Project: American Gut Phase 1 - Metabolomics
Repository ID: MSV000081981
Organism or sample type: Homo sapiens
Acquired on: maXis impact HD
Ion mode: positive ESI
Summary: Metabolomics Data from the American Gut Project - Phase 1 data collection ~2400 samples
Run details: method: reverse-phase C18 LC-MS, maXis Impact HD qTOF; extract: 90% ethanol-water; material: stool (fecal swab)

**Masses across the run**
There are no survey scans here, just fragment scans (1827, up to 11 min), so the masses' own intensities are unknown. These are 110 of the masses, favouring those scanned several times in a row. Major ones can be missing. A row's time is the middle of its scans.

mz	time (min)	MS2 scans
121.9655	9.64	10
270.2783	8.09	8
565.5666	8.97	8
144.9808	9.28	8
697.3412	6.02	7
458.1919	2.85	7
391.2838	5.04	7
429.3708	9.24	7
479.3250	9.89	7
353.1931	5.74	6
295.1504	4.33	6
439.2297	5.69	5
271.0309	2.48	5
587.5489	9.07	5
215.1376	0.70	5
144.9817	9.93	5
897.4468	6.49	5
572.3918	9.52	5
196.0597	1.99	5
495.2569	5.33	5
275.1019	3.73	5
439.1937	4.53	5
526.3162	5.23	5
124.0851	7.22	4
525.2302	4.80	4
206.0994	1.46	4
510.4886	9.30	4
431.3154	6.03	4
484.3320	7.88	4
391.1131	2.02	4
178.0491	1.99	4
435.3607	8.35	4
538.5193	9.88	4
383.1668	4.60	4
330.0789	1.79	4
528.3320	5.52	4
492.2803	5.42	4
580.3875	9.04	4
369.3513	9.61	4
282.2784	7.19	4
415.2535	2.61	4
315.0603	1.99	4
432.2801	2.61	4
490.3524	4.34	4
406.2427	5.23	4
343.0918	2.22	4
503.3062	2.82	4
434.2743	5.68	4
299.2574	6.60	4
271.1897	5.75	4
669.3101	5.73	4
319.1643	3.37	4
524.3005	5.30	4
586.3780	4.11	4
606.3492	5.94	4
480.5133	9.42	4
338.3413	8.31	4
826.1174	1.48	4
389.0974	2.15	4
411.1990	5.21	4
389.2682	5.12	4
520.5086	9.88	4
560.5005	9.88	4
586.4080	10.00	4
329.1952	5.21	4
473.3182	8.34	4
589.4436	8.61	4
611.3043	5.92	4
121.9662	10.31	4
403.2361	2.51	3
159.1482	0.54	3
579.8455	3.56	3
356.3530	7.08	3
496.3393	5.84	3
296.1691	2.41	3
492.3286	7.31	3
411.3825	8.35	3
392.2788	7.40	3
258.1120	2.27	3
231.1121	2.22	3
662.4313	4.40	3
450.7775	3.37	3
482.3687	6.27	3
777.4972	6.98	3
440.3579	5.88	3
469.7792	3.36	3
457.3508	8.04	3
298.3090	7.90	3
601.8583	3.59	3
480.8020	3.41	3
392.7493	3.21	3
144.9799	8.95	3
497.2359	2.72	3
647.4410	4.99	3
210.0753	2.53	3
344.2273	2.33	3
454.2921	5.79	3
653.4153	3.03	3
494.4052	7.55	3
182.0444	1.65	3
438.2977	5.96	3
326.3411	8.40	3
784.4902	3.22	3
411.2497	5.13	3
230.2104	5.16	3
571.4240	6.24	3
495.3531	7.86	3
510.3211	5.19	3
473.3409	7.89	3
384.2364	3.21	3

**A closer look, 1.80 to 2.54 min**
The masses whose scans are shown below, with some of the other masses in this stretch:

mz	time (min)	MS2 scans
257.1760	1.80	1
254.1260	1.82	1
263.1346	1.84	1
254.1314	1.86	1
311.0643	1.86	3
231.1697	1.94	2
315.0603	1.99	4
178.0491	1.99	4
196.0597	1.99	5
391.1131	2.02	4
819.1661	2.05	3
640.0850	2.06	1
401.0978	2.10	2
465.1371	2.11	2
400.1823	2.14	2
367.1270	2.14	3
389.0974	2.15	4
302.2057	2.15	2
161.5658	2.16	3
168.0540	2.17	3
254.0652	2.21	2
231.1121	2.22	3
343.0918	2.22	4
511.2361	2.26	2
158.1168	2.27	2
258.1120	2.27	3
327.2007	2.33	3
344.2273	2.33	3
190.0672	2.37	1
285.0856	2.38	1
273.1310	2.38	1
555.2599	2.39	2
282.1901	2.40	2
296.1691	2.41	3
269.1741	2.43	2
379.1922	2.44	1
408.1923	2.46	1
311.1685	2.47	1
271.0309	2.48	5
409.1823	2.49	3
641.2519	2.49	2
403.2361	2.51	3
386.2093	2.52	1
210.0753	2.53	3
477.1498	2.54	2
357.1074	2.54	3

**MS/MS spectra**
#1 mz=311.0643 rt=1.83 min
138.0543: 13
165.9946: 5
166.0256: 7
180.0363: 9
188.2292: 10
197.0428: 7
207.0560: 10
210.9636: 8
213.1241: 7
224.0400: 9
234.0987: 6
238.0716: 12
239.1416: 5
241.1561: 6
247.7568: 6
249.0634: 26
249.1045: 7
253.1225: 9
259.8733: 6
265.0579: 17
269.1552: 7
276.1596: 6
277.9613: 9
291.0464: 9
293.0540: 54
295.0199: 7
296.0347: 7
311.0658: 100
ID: Ranked ion formulas (unconfirmed): C14H10F3N2O3+, score 0.33; C9H16N2O8P+, score 0.31; C14H12N2NaO5+, score 0.12. Mass differences fit H2O to 293.0540, CH2O2 to 265.0579.

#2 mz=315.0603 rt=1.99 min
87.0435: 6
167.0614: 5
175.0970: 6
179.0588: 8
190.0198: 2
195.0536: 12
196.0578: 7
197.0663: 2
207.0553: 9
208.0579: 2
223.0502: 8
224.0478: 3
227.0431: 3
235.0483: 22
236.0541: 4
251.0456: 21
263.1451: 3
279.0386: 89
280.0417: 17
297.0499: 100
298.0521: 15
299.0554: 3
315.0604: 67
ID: C15H11N2O6+; most likely C15H10N2O6 as [M+H]+. No structure assigned. Estimated probability 0.97.
Peak assignments: 207.0553 C13H7N2O+; 223.0502 C13H7N2O2+ (loss of C2H4O4); 297.0499 C15H9N2O5+ (loss of H2O); 315.0604 C15H11N2O6+ (precursor)

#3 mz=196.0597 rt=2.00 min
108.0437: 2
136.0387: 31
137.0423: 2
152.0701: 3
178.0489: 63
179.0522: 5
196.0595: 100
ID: Composition C9H10NO4+; not identified further. Estimated probability 1.00.
Peak assignments: 136.0387 C7H6NO2+ (loss of C2H4O2); 152.0701 C8H10NO2+ (loss of CO2); 178.0489 C9H8NO3+ (loss of H2O); 196.0595 C9H10NO4+ (precursor)

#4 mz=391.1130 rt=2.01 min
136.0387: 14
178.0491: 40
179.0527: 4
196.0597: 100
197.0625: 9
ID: Composition C18H19N2O8+; not identified further. Estimated probability 1.00.
Peak assignments: 136.0387 C7H6NO2+; 178.0491 C9H8NO3+; 196.0597 C9H10NO4+

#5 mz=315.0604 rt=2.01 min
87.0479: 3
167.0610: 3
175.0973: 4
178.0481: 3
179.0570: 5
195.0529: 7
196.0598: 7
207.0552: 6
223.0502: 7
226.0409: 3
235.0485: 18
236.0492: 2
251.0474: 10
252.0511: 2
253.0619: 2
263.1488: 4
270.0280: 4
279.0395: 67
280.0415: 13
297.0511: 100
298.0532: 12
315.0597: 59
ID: C15H11N2O6+; most likely C15H10N2O6 as [M+H]+. No structure assigned. Estimated probability 0.97.
Peak assignments: 207.0552 C13H7N2O+; 223.0502 C13H7N2O2+ (loss of C2H4O4); 297.0511 C15H9N2O5+ (loss of H2O); 315.0597 C15H11N2O6+ (precursor)

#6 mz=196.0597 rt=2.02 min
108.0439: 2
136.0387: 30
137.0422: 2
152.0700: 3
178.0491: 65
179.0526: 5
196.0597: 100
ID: Composition C9H10NO4+; not identified further. Estimated probability 1.00.
Peak assignments: 136.0387 C7H6NO2+ (loss of C2H4O2); 152.0700 C8H10NO2+ (loss of CO2); 178.0491 C9H8NO3+ (loss of H2O); 196.0597 C9H10NO4+ (precursor)

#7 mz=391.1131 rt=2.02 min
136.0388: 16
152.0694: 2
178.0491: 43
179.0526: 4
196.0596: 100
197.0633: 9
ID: Composition C18H19N2O8+; not identified further. Estimated probability 1.00.
Peak assignments: 136.0388 C7H6NO2+; 178.0491 C9H8NO3+; 196.0596 C9H10NO4+

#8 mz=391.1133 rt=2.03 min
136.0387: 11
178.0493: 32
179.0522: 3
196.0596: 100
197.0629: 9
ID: Composition C18H19N2O8+; not identified further. Estimated probability 1.00.
Peak assignments: 136.0387 C7H6NO2+; 178.0493 C9H8NO3+; 196.0596 C9H10NO4+

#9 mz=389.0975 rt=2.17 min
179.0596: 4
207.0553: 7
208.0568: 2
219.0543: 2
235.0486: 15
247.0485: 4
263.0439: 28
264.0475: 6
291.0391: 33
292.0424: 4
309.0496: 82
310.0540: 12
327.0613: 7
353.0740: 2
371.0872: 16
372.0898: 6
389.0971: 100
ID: C18H17N2O8+; most likely C18H16N2O8 as [M+H]+. No structure assigned. Estimated probability 0.88.
Peak assignments: 179.0596 C12H7N2+; 207.0553 C13H7N2O+; 309.0496 C16H9N2O5+; 327.0613 C16H11N2O6+ (loss of C2H6O2); 371.0872 C18H15N2O7+ (loss of H2O); 389.0971 C18H17N2O8+ (precursor)

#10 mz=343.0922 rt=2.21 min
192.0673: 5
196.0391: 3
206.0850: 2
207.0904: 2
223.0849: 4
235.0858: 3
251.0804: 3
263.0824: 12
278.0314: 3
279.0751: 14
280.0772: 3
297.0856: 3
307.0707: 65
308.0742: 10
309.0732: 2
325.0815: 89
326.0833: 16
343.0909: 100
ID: C17H15N2O6+; most likely C17H14N2O6 as [M+H]+. No structure assigned. Estimated probability 0.85.
Peak assignments: 223.0849 C14H11N2O+; 263.0824 C16H11N2O2+ (loss of CH4O4); 279.0751 C16H11N2O3+ (loss of CH2O2 + H2O); 307.0707 C17H11N2O4+ (loss of 2 H2O); 325.0815 C17H13N2O5+ (loss of H2O); 343.0909 C17H15N2O6+ (precursor)

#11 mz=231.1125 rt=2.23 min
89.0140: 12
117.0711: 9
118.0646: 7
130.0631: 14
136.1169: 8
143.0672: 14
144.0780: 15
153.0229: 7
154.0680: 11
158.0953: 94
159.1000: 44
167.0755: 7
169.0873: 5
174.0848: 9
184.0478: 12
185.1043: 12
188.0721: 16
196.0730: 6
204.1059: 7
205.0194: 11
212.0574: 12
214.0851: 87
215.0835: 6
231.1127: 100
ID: Composition C13H15N2O2+; not identified further. Estimated probability 0.99.
Chance of each structure for C13H14N2O2 [M+H]+: 0.14 Tetrahydroharman-3-carboxylic acid, CC1NC(C(=O)O)Cc2c1[nH]c1ccccc21; 0.86 not listed
Peak assignments: 118.0646 C8H8N+; 158.0953 C11H12N+ (loss of C2H3NO2); 214.0851 C13H12NO2+ (loss of NH3); 231.1127 C13H15N2O2+ (precursor)

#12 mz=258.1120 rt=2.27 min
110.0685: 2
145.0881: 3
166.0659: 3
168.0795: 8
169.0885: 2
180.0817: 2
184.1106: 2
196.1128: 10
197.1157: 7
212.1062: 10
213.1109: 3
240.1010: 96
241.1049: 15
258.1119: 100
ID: C15H16NO3+; most likely C15H15NO3 as [M+H]+. No structure assigned. Estimated probability 0.93.
Peak assignments: 168.0795 C12H10N+ (loss of C3H6O3); 196.1128 C14H14N+ (loss of CH2O3); 212.1062 C14H14NO+ (loss of CH2O2); 240.1010 C15H14NO2+ (loss of H2O); 258.1119 C15H16NO3+ (precursor)

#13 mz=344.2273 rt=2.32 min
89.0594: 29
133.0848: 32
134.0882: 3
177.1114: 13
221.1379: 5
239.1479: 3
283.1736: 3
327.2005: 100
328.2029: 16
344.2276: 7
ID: Best structure, with high confidence: heptaethylene glycol, OCCOCCOCCOCCOCCOCCOCCO (C14H30O8, [M+NH4]+). Estimated probability 0.97.
Chance of each structure for C14H30O8 [M+NH4]+: 0.97 heptaethylene glycol, OCCOCCOCCOCCOCCOCCOCCO; 0.03 not listed
Peak assignments: 89.0594 C4H9O2+ (piece *CCOCCO); 133.0848 C6H13O3+ (piece *CCOCCOCCO); 327.2005 C14H31O8+ (loss of NH3); 344.2276 C14H34NO8+ (precursor)

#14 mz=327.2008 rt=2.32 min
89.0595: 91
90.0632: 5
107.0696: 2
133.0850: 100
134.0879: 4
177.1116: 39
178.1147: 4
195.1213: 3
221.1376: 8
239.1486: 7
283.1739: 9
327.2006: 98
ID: Appears at about the same time as scan 13, and the two masses fit one molecule, C14H30O8, as [M+NH4]+ there and [M+H]+ here. So this ion is probably C14H31O8+.
Peak assignments: 89.0595 C4H9O2+; 133.0850 C6H13O3+; 221.1376 C10H21O5+; 239.1486 C10H23O6+ (loss of C4H8O2); 283.1739 C12H27O7+ (loss of C2H4O); 327.2006 C14H31O8+ (precursor)

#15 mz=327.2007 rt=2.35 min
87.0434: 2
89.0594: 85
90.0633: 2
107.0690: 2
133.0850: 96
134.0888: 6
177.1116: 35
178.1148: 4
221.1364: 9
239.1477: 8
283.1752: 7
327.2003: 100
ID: Appears at about the same time as scan 13, and the two masses fit one molecule, C14H30O8, as [M+NH4]+ there and [M+H]+ here. That would make the ion C14H31O8+.
Peak assignments: 89.0594 C4H9O2+; 133.0850 C6H13O3+; 239.1477 C10H23O6+ (loss of C4H8O2); 283.1752 C12H27O7+ (loss of C2H4O); 327.2003 C14H31O8+ (precursor)

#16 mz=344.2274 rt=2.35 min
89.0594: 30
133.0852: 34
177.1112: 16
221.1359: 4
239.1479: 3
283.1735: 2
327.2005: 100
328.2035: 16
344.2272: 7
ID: Best structure, with high confidence: heptaethylene glycol, OCCOCCOCCOCCOCCOCCOCCO (C14H30O8, [M+NH4]+). Estimated probability 0.97. Class: Organooxygen compounds.
Chance of each structure for C14H30O8 [M+NH4]+: 0.97 heptaethylene glycol, OCCOCCOCCOCCOCCOCCOCCO; 0.03 not listed
Peak assignments: 89.0594 C4H9O2+ (piece *CCOCCO); 133.0852 C6H13O3+ (piece *CCOCCOCCO); 327.2005 C14H31O8+ (loss of NH3); 344.2272 C14H34NO8+ (precursor)

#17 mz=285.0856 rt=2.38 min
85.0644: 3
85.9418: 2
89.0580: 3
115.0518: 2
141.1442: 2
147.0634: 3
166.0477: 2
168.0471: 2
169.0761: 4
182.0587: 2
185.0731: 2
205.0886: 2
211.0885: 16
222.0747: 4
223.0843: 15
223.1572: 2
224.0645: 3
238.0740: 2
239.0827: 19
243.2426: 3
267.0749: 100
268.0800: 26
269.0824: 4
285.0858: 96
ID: Ranked ion formulas (unconfirmed): C15H13N2O4+, score 0.68. The first would be C15H12N2O4 as [M+H]+. If C15H13N2O4+: assigned product ions: 267.0749 C15H11N2O3+, 169.0761 C11H9N2+. Mass differences fit H2O to 267.0749.

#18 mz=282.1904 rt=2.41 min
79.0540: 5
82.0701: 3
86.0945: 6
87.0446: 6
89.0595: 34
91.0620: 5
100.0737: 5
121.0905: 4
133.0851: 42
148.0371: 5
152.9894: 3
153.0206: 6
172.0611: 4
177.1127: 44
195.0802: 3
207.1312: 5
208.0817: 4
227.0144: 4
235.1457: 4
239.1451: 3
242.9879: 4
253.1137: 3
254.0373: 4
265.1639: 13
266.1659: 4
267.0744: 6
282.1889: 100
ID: Composition C12H28NO6+; not identified further. Estimated probability 1.00.
Peak assignments: 79.0540 C6H7+; 87.0446 C4H7O2+; 89.0595 C4H9O2+; 133.0851 C6H13O3+; 265.1639 C12H25O6+ (loss of NH3); 282.1889 C12H28NO6+ (precursor)

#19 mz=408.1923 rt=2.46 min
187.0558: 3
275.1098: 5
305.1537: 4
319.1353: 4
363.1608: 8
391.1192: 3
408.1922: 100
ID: Level 4: C20H26FN3O5 | [M+H]+.
Peak assignments: 187.0558 C12H8FO+; 275.1098 C19H14FN+•; 305.1537 C18H22FO3+; 319.1353 C18H20FO4+ (loss of C2H7N3O); 408.1922 C20H27FN3O5+ (precursor)

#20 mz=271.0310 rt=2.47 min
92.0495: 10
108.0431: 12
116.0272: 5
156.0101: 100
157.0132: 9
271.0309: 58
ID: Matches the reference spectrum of sulfamethizole. Formula C9H10N4O2S2, ion [M+H]+, structure Cc1nnc(NS(=O)(=O)c2ccc(N)cc2)s1. Regioisomers cannot be ruled out by MS2.
Peak assignments: 92.0495 C6H6N+ (piece *c1ccc(N)cc1); 108.0431 C4H4N4+•; 116.0272 C3H6N3S+; 156.0101 C6H6NO2S+ (piece *S(=O)(=O)c1ccc(N)cc1); 271.0309 C9H11N4O2S2+ (precursor)

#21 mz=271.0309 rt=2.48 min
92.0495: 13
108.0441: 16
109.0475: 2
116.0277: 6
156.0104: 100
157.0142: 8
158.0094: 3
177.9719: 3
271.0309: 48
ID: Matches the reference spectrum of sulfamethizole. Formula C9H10N4O2S2, ion [M+H]+, structure c1cc(N)ccc1S(=O)(=O)Nc1nnc(C)s1.
Peak assignments: 92.0495 C6H6N+ (piece *c1ccc(N)cc1); 108.0441 C6H6NO+; 116.0277 C3H6N3S+; 156.0104 C6H6NO2S+ (piece *S(=O)(=O)c1ccc(N)cc1); 158.0094 C6H8NS2+; 271.0309 C9H11N4O2S2+ (precursor)

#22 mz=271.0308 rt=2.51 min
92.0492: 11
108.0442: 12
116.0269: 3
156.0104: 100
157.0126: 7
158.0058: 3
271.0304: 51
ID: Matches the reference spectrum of sulfamethizole. Formula C9H10N4O2S2, ion [M+H]+, structure S(=O)(=O)(Nc1nnc(C)s1)c1ccc(N)cc1. Isomers are not excluded.
Peak assignments: 92.0492 C6H6N+ (piece *c1ccc(N)cc1); 108.0442 C6H6NO+; 116.0269 C3H6N3S+; 156.0104 C6H6NO2S+ (piece *S(=O)(=O)c1ccc(N)cc1); 271.0304 C9H11N4O2S2+ (precursor)

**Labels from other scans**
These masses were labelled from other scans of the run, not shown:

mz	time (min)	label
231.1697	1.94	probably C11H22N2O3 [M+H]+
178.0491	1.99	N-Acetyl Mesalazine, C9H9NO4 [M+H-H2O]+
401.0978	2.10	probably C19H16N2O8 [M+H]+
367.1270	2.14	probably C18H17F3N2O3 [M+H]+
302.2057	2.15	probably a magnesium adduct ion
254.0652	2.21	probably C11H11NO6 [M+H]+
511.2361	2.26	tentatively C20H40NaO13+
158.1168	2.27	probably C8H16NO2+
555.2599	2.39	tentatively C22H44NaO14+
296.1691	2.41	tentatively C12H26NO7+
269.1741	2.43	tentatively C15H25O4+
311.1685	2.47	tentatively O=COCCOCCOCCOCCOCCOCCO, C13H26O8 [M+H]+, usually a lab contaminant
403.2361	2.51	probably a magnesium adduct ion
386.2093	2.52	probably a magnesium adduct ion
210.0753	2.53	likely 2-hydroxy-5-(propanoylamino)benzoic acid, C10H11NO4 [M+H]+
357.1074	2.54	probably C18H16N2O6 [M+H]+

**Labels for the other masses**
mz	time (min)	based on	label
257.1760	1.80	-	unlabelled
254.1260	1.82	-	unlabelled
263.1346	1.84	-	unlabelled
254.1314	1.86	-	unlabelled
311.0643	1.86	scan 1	unlabelled
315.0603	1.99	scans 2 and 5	probably C15H10N2O6 [M+H]+
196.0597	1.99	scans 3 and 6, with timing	probably [M+H]+ of the molecule that gives 178.0491 (N-Acetyl Mesalazine)
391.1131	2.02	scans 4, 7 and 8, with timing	probably [2M+H]+ of the molecule that gives 178.0491 (N-Acetyl Mesalazine)
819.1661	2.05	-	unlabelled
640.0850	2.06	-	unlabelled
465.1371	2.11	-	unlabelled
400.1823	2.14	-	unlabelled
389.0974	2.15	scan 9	probably C18H16N2O8 [M+H]+
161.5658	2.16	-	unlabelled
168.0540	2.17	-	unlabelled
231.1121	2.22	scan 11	C13H15N2O2+
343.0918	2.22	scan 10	probably C17H14N2O6 [M+H]+
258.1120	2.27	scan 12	probably C15H15NO3 [M+H]+
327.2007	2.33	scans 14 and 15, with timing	probably [M+H]+ of the molecule that gives 344.2273 (heptaethylene glycol), usually a lab contaminant
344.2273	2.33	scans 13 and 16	heptaethylene glycol, C14H30O8 [M+NH4]+, usually a lab contaminant
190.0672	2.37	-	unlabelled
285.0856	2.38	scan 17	unlabelled
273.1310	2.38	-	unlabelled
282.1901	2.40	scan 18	C12H28NO6+
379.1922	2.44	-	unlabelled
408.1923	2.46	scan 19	probably C20H26FN3O5 [M+H]+
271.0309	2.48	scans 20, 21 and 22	putatively sulfamethizole, C9H10N4O2S2 [M+H]+, often an added standard
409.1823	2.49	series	probably an ethoxylated polymer, one of a series with steps of C2H4O
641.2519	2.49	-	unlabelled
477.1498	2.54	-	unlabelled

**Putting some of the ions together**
- At 1.99 min, 3 masses probably come from one molecule, N-Acetyl Mesalazine (C9H9NO4): 178.0491 [M+H-H2O]+, 196.0597 [M+H]+ and 391.1131 [2M+H]+.
- At 2.33 min, 2 masses probably come from one molecule, heptaethylene glycol (C14H30O8), usually a lab contaminant: 344.2273 [M+NH4]+ and 327.2007 [M+H]+.